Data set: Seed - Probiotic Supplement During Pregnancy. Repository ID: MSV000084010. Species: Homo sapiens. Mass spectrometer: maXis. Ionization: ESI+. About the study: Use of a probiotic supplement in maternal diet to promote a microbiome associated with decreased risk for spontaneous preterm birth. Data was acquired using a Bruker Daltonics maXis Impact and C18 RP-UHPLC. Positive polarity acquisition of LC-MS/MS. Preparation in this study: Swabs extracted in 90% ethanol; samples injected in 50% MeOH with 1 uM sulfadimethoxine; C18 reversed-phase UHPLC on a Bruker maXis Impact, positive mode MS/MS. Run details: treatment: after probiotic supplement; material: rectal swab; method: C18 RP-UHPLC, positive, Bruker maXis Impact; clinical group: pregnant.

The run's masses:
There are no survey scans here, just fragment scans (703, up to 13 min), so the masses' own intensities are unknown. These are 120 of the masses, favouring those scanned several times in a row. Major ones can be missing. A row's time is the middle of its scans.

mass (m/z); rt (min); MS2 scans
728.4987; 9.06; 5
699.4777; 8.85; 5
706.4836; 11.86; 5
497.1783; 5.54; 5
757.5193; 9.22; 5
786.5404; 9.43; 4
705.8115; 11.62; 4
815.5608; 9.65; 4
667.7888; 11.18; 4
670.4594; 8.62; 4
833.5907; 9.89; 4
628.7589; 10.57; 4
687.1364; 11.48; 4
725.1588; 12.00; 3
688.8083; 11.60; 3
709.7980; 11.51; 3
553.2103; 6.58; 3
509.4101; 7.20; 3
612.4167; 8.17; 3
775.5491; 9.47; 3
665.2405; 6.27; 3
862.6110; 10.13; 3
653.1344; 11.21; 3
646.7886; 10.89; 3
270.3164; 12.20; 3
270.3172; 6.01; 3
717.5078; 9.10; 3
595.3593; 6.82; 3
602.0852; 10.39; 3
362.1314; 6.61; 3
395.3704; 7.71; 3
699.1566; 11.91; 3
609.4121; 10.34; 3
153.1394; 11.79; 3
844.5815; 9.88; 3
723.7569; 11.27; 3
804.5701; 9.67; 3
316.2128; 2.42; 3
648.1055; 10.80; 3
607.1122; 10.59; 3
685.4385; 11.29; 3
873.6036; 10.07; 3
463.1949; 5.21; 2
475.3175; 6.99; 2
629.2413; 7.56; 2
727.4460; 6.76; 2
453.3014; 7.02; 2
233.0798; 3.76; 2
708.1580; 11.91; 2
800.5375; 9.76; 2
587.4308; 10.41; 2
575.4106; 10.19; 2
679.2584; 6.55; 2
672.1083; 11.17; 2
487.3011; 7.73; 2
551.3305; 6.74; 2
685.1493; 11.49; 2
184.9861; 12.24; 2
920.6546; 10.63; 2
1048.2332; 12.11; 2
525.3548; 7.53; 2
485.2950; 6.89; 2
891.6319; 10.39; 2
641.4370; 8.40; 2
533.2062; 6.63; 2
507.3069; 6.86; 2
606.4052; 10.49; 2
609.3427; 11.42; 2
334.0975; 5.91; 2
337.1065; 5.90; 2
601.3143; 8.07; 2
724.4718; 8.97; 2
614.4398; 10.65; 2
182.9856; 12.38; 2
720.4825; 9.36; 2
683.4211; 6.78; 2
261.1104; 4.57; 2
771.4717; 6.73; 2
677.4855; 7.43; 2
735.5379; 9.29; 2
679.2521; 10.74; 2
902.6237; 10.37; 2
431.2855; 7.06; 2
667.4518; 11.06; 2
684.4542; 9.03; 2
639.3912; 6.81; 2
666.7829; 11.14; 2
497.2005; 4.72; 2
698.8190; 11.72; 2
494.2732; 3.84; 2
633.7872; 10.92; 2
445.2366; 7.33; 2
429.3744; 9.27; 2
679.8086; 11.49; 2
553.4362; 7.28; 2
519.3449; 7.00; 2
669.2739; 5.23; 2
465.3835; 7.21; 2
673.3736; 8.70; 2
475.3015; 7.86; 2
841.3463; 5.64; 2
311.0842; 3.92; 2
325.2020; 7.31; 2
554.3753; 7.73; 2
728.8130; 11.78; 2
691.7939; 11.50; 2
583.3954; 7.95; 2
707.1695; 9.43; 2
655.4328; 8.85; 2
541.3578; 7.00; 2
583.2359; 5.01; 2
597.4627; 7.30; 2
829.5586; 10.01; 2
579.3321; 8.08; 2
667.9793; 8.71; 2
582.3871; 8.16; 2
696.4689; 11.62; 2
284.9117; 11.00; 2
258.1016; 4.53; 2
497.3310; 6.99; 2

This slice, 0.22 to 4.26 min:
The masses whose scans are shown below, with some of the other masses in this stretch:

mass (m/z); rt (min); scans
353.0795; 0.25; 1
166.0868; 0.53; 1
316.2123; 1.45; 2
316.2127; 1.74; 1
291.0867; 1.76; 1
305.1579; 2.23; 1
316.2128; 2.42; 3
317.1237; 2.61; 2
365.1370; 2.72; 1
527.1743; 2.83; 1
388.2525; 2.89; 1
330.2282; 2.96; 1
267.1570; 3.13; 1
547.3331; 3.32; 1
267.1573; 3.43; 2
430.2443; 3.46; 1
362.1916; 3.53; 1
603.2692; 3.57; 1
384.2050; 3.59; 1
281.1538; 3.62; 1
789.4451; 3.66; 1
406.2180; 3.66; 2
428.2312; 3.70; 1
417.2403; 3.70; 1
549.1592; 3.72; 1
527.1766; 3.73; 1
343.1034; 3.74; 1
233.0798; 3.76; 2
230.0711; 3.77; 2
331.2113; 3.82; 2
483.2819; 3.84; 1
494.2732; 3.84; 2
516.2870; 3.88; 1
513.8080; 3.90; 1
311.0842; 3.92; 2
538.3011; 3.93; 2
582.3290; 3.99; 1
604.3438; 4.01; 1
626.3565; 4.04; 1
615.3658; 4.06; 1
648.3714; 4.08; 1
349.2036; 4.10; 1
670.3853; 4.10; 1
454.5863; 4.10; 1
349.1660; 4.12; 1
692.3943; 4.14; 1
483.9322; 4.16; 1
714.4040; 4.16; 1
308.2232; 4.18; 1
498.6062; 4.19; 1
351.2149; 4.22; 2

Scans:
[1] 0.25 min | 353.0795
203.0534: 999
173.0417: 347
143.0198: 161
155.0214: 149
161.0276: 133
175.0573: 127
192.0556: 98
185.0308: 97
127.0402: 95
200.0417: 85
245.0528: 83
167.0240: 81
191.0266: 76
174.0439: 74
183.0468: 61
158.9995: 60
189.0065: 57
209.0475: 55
Candidate ion formulas, none certain: C15H17N2O6S+ 0.18.

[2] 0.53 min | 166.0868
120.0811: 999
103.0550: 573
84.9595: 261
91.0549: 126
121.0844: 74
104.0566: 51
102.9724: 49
C9H11NO2, seen as [M+H]+; assigned to Phenylalanine, NC(Cc1ccccc1)C(=O)O. Class: Carboxylic acids and derivatives.
Assigned peaks:
91.0549 = C7H7+ benzyl/tropylium
103.0550 = C8H7+
120.0811 = C8H10N+ phenylalanine immonium
Chance of each structure for C9H11NO2 [M+H]+:
Phenylalanine, NC(Cc1ccccc1)C(=O)O (0.92)
not listed (0.08)

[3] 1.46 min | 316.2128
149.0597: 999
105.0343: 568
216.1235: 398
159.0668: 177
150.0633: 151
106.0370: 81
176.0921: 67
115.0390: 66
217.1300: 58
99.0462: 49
[M+H]+ of C16H29NO5; a weak lead is COC(=O)CCC(=O)OCCN1C(C)(C)CC(O)CC1(C)C or something close to it. A better scan would help confirm this.
Assigned peaks:
105.0343 = C7H5O+
115.0390 = C5H7O3+
149.0597 = C9H9O2+
159.0668 = C7H11O4+
176.0921 = C7H14NO4+
216.1235 = C10H18NO4+
Chance of each structure for C16H29NO5 [M+H]+:
COC(=O)CCC(=O)OCCN1C(C)(C)CC(O)CC1(C)C (0.33)
C=C(CC(=O)OC)OOCCN1C(C)(C)CC(O)CC1(C)C (0.06)
COC(=O)CCC(=O)OCCN1C(C)(C)CCC(O)C1(C)C (0.04)
not listed (0.57)

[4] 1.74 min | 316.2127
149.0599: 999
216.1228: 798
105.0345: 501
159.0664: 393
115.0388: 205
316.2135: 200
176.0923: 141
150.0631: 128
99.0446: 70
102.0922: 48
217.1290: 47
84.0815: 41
[M+H]+ of C16H29NO5; a weak lead is COC(=O)CCC(=O)OCCN1C(C)(C)CC(O)CC1(C)C or something close to it.
Assigned peaks:
84.0815 = C5H10N+
99.0446 = C5H7O2+
102.0922 = C5H12NO+
105.0345 = C7H5O+
115.0388 = C5H7O3+
149.0599 = C9H9O2+
159.0664 = C7H11O4+
176.0923 = C7H14NO4+
216.1228 = C10H18NO4+
316.2135 = C16H30NO5+ (precursor)
Chance of each structure for C16H29NO5 [M+H]+:
COC(=O)CCC(=O)OCCN1C(C)(C)CC(O)CC1(C)C (0.41)
C=C(CC(=O)OC)OOCCN1C(C)(C)CC(O)CC1(C)C (0.07)
COC(=O)CCC(=O)OCCN1C(C)(C)CCC(O)C1(C)C (0.05)
not listed (0.47)

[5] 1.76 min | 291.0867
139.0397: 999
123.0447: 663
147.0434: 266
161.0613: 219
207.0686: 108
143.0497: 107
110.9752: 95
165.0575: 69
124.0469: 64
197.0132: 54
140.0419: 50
[M+H]+ of epicatechin (C15H14O6); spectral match. Oc1cc(O)c2c(c1)OC(c1ccc(O)c(O)c1)C(O)C2 Could also be 3`,4,4`,5,7-Pentahydroxyflavan (Oc1cc(O)c2c(c1)OC(c1ccc(O)c(O)c1)CC2O). Compound class: Phenylpropanoids and polyketides > Flavonoids.
Assigned peaks:
123.0447 = C7H7O2+
139.0397 = C7H7O3+
143.0497 = C10H7O+
147.0434 = C9H7O2+
161.0613 = C10H9O2+

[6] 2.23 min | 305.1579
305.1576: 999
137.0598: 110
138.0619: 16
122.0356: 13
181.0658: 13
[M+Na]+ of C12H26O7, probably Hexaethylene glycol, OCCOCCOCCOCCOCCOCCO. Another ion of the same compound would help confirm this.
Assigned peaks:
137.0598 = C8H9O2+
305.1576 = C12H26NaO7+ (precursor)

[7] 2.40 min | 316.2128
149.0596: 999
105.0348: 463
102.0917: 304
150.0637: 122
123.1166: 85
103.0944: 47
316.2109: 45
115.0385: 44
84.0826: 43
A weak lead: CAR 9:1;O, C16H29NO5, [M+H]+. A better scan would help confirm this.
Assigned peaks:
84.0826 = C5H10N+
102.0917 = C5H12NO+
105.0348 = C7H5O+
115.0385 = C5H7O3+
123.1166 = C9H15+
149.0596 = C9H9O2+
316.2109 = C16H30NO5+ (precursor)

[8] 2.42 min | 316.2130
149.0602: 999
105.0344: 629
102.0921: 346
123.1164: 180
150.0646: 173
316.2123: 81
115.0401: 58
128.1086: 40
A weak lead: CAR 9:1;O, C16H29NO5, [M+H]+. A better scan would help confirm this.
Assigned peaks:
102.0921 = C5H12NO+
105.0344 = C7H5O+
115.0401 = C5H7O3+
123.1164 = C9H15+
149.0602 = C9H9O2+
316.2123 = C16H30NO5+ (precursor)

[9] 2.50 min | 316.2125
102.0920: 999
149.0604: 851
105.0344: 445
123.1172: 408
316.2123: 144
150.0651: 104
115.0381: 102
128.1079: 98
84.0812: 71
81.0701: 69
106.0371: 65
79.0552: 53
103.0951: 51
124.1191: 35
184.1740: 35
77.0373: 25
Likely formula C16H29NO5 ([M+H]+, ion C16H30NO5+). Class: Fatty Acyls.
Assigned peaks:
79.0552 = C6H7+
81.0701 = C6H9+
84.0812 = C5H10N+
102.0920 = C5H12NO+
105.0344 = C7H5O+
115.0381 = C5H7O3+
123.1172 = C9H15+
128.1079 = C7H14NO+
149.0604 = C9H9O2+
316.2123 = C16H30NO5+ (precursor)
Chance of each structure for C16H29NO5 [M+H]+:
COC(=O)CCC(=O)OCCN1C(C)(C)CC(O)CC1(C)C (0.21)
COC(=O)CCC(=O)OC1CC(C)(C)N(CCO)C(C)(C)C1 (in silico) (0.06)
not listed (0.73)

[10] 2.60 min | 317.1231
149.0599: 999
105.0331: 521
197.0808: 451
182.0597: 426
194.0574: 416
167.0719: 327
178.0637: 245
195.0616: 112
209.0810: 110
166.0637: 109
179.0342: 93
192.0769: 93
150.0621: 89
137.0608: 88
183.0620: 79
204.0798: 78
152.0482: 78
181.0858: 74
Likely formula C14H20O8 ([M+H]+, ion C14H21O8+). A better scan would help confirm this.
Assigned peaks:
105.0331 = C7H5O+
137.0608 = C8H9O2+
149.0599 = C9H9O2+
167.0719 = C9H11O3+
181.0858 = C10H13O3+
197.0808 = C10H13O4+
209.0810 = C11H13O4+

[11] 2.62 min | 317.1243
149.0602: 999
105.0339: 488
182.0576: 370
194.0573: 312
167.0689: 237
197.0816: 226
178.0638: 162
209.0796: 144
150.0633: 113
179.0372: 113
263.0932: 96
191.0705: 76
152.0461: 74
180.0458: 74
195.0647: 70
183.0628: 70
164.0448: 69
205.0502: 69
Likely formula C14H20O8 ([M+H]+, ion C14H21O8+). A better scan would help confirm this.
Assigned peaks:
105.0339 = C7H5O+
149.0602 = C9H9O2+
167.0689 = C9H11O3+
191.0705 = C11H11O3+
195.0647 = C10H11O4+
197.0816 = C10H13O4+
205.0502 = C11H9O4+
209.0796 = C11H13O4+
263.0932 = C14H15O5+

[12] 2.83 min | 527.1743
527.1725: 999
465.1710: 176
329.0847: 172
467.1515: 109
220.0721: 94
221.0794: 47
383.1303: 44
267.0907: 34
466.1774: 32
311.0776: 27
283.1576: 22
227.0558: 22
Likely formula C22H32O13 ([M+Na]+, ion C22H32NaO13+). Class: Saccharolipids.
Assigned peaks:
227.0558 = C10H11O6+
283.1576 = C15H23O5+
465.1710 = C21H30NaO10+
467.1515 = C20H28NaO11+
527.1725 = C22H32NaO13+ (precursor)
Chance of each structure for C22H32O13 [M+Na]+:
COc1cc(CCO)cc(OC)c1OC1OC(COC(=O)CC(C)(O)CC(=O)O)C(O)C(O)C1O (in silico) (0.10)
COc1cc(CC(O)CO)ccc1OC1OC(COC(=O)CC(C)(O)CC(=O)O)C(O)C(O)C1O (in silico) (0.04)
not listed (0.86)

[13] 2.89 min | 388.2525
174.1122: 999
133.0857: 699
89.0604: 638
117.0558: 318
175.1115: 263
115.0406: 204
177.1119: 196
Best ion formula, uncertain: C16H38NO9+.
Assigned peaks:
89.0604 = C4H9O2+
115.0406 = C5H7O3+
117.0558 = C5H9O3+
133.0857 = C6H13O3+
174.1122 = C8H16NO3+
175.1115 = C12H15O+
177.1119 = C8H17O4+

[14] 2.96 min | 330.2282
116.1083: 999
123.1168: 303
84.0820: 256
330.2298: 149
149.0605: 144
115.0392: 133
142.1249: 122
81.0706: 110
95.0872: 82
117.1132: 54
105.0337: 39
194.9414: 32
Likely formula C17H31NO5 ([M+H]+, ion C17H32NO5+). Class: Fatty Acyls.
Assigned peaks:
81.0706 = C6H9+
84.0820 = C5H10N+
95.0872 = C7H11+
115.0392 = C5H7O3+
116.1083 = C6H14NO+
123.1168 = C9H15+
149.0605 = C9H9O2+
330.2298 = C17H32NO5+ (precursor)
Chance of each structure for C17H31NO5 [M+H]+:
COCCN1C(C)(C)CC(OC(=O)CCCC(=O)O)CC1(C)C (in silico) (0.09)
COCCN1C(C)(C)CC(OC(=O)CCC(=O)OC)CC1(C)C (in silico) (0.06)
not listed (0.85)

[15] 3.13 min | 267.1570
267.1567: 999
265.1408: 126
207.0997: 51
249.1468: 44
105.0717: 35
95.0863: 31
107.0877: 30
Best ion formula, uncertain: C13H24NaO4+.
Assigned peaks:
95.0863 = C7H11+
105.0717 = C8H9+
207.0997 = C10H16NaO3+
249.1468 = C13H22NaO3+
267.1567 = C13H24NaO4+ (precursor)

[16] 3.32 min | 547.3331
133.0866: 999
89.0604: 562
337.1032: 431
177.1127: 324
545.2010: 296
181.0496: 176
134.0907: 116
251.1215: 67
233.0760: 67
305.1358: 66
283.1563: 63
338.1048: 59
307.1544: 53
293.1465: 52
[M+H]+ of C24H50O13, probably dodecaethylene glycol, OCCOCCOCCOCCOCCOCCOCCOCCOCCOCCOCCOCCO. Class: Organooxygen compounds.
Assigned peaks:
89.0604 = C4H9O2+ from *CCOCCO
133.0866 = C6H13O3+ from *CCOCCOCCO
177.1127 = C8H17O4+ from *CCOCCOCCOCCO
181.0496 = C9H9O4+
283.1563 = C15H23O5+
Chance of each structure for C24H50O13 [M+H]+:
dodecaethylene glycol, OCCOCCOCCOCCOCCOCCOCCOCCOCCOCCOCCOCCO (0.76)
not listed (0.24)

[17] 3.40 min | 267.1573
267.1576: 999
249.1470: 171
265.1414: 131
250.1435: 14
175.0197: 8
[M+Na]+ of C13H24O4; a weak lead is Brassylic acid, O=C(O)CCCCCCCCCCCC(=O)O or something close to it.
Assigned peaks:
249.1470 = C13H22NaO3+
267.1576 = C13H24NaO4+ (precursor)
Chance of each structure for C13H24O4 [M+Na]+:
Brassylic acid, O=C(O)CCCCCCCCCCCC(=O)O (0.41)
7-Megastigmene-3,5,6,9-tetraol, CC(O)C=CC1(O)C(C)(C)CC(O)CC1(C)O (0.03)
not listed (0.56)

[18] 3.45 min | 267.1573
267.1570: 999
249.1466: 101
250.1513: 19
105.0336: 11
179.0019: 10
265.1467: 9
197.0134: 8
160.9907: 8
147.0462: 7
[M+Na]+ of C13H24O4; a weak lead is Brassylic acid, O=C(O)CCCCCCCCCCCC(=O)O or something close to it.
Assigned peaks:
105.0336 = C7H5O+
249.1466 = C13H22NaO3+
267.1570 = C13H24NaO4+ (precursor)
Chance of each structure for C13H24O4 [M+Na]+:
Brassylic acid, O=C(O)CCCCCCCCCCCC(=O)O (0.38)
not listed (0.62)

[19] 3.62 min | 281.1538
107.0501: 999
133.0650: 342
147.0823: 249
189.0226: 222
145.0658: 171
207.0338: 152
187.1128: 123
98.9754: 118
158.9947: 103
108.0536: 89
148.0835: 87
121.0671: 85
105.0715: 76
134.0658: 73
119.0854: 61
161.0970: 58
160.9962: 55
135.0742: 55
The ion is C19H21O2+.
Assigned peaks:
105.0715 = C8H9+
107.0501 = C7H7O+
119.0854 = C9H11+
133.0650 = C9H9O+
145.0658 = C10H9O+
147.0823 = C10H11O+
161.0970 = C11H13O+
187.1128 = C13H15O+
Chance of each structure:
4-[7-(4-hydroxyphenyl)hepta-1,6-dienyl]phenol, Oc1ccc(C=CCCCC=Cc2ccc(O)cc2)cc1 as [M+H]+ (0.07)
1,7-bis(4-hydroxyphenyl)-(6E)-6-hepten-3-ol, Oc1ccc(C=CCCC(O)CCc2ccc(O)cc2)cc1 as [M+H-H2O]+ (0.05)
not listed (0.88)

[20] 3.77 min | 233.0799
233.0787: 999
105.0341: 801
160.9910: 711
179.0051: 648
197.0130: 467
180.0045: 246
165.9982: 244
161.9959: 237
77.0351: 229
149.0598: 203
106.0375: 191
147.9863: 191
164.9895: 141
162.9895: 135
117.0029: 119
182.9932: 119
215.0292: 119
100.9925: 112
[M+Na]+ of C11H14O4, probably 2-(2-Hydroxyethoxy)ethyl benzoate, O=C(OCCOCCO)c1ccccc1. Some main peaks are unassigned, so the spectrum may be mixed.

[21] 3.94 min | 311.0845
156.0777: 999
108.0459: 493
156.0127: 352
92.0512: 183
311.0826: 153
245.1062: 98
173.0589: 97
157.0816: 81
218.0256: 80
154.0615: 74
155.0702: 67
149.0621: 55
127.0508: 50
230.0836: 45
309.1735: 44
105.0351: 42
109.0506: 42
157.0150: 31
[M+H]+ of C12H14N4O4S; a weak lead is Sulfadimethoxine, COc1cc(NS(=O)(=O)c2ccc(N)cc2)nc(OC)n1 or something close to it. A better scan would help confirm this.
Assigned peaks:
105.0351 = C7H5O+
108.0459 = C6H6NO+
127.0508 = C5H7N2O2+
154.0615 = C6H8N3O2+
155.0702 = C8H11O3+
156.0127 = C6H6NO2S+
156.0777 = C6H10N3O2+
245.1062 = C12H13N4O2+
311.0826 = C12H15N4O4S+ (precursor)
Chance of each structure for C12H14N4O4S [M+H]+:
Sulfadimethoxine, COc1cc(NS(=O)(=O)c2ccc(N)cc2)nc(OC)n1 (0.40)
Sulfadoxine, COc1ncnc(NS(=O)(=O)c2ccc(N)cc2)c1OC (0.10)
sulphamoprine, COc1cc(OC)nc(NS(=O)(=O)c2ccc(N)cc2)n1 (0.09)
not listed (0.41)

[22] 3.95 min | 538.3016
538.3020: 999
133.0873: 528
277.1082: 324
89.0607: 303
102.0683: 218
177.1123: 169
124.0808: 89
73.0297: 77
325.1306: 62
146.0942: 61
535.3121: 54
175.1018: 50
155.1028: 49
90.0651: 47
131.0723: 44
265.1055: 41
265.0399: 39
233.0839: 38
Small ions: 89.0607 C4H9O2+, 73.0297 C3H5O2+. Often a marker: 89.0607 (polyethylene glycol unit); isomers are possible.

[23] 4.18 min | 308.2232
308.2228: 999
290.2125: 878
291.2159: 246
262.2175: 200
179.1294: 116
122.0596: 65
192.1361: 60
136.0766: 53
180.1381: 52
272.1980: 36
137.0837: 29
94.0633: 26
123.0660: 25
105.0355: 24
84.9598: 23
Likely formula C18H29NO3 ([M+H]+, ion C18H30NO3+). Class: Pyridines and derivatives.
Assigned peaks:
122.0596 = C7H8NO+
136.0766 = C8H10NO+
180.1381 = C11H18NO+
262.2175 = C17H28NO+
290.2125 = C18H28NO2+
308.2228 = C18H30NO3+ (precursor)

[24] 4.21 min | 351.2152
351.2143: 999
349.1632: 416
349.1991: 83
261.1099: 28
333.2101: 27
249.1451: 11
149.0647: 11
Best ion formula, uncertain: C18H32NaO5+. A better scan would help confirm this.

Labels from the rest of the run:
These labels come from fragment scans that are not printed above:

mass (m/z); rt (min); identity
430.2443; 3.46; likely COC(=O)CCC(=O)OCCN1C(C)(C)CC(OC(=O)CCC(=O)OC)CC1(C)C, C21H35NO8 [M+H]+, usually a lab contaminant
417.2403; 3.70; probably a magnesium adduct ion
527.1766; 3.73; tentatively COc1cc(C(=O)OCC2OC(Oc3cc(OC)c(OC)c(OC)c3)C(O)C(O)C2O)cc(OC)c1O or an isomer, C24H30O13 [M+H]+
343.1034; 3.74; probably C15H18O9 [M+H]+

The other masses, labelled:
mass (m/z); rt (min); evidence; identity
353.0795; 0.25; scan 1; unassigned
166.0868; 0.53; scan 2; Phenylalanine, C9H11NO2 [M+H]+
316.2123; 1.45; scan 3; tentatively COC(=O)CCC(=O)OCCN1C(C)(C)CC(O)CC1(C)C or an isomer, C16H29NO5 [M+H]+, usually a lab contaminant
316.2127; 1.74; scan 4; tentatively COC(=O)CCC(=O)OCCN1C(C)(C)CC(O)CC1(C)C or an isomer, C16H29NO5 [M+H]+, usually a lab contaminant
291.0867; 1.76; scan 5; putatively epicatechin or an isomer, C15H14O6 [M+H]+
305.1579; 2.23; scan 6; likely Hexaethylene glycol, C12H26O7 [M+Na]+, usually a lab contaminant
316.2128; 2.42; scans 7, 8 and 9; tentatively CAR 9:1;O, C16H29NO5 [M+H]+
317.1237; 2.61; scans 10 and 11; probably C14H20O8 [M+H]+
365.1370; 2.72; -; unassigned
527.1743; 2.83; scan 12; probably C22H32O13 [M+Na]+
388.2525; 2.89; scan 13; tentatively C16H38NO9+
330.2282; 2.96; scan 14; probably C17H31NO5 [M+H]+
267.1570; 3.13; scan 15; tentatively C13H24NaO4+
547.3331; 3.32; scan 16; likely dodecaethylene glycol, C24H50O13 [M+H]+, usually a lab contaminant
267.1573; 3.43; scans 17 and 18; tentatively Brassylic acid or an isomer, C13H24O4 [M+Na]+, usually a lab contaminant
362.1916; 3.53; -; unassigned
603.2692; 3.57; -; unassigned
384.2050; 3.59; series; probably a PEG-type polymer or detergent, in a series with steps of C2H4O
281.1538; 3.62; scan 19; C19H21O2+
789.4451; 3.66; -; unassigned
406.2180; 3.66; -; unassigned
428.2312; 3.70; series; probably a PEG-type polymer or detergent, in a series with steps of C2H4O
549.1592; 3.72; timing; probably [M+Na]+ of the molecule that gives 527.1766 (C24H30O13)
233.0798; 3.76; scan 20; likely 2-(2-Hydroxyethoxy)ethyl benzoate, C11H14O4 [M+Na]+ (the spectrum may be mixed), usually a lab contaminant
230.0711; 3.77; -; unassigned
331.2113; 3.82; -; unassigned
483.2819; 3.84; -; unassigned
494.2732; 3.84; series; probably a PEG-type polymer or detergent, in a series with steps of C2H4O
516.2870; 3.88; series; probably a PEG-type polymer or detergent, in a series with steps of C2H4O
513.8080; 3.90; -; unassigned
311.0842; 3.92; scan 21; tentatively Sulfadimethoxine or an isomer, C12H14N4O4S [M+H]+, often an added standard
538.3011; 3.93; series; probably a PEG-type polymer or detergent, in a series with steps of C2H4O
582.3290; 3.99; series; probably a PEG-type polymer or detergent, in a series with steps of C2H4O
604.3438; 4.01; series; probably a PEG-type polymer or detergent, in a series with steps of C2H4O
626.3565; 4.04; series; probably a PEG-type polymer or detergent, in a series with steps of C2H4O
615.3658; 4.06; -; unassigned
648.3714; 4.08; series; probably a PEG-type polymer or detergent, in a series with steps of C2H4O
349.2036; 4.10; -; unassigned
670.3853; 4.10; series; probably a PEG-type polymer or detergent, in a series with steps of C2H4O
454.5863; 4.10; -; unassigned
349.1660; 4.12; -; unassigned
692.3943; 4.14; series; probably a PEG-type polymer or detergent, in a series with steps of C2H4O
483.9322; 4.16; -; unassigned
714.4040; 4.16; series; probably a PEG-type polymer or detergent, in a series with steps of C2H4O
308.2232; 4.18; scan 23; probably C18H29NO3 [M+H]+
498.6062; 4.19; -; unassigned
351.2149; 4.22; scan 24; tentatively C18H32NaO5+

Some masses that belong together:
- At 3.73 min, 2 masses probably come from one molecule, tentatively COc1cc(C(=O)OCC2OC(Oc3cc(OC)c(OC)c(OC)c3)C(O)C(O)C2O)cc(OC)c1O or an isomer (C24H30O13): 527.1766 [M+H]+ and 549.1592 [M+Na]+.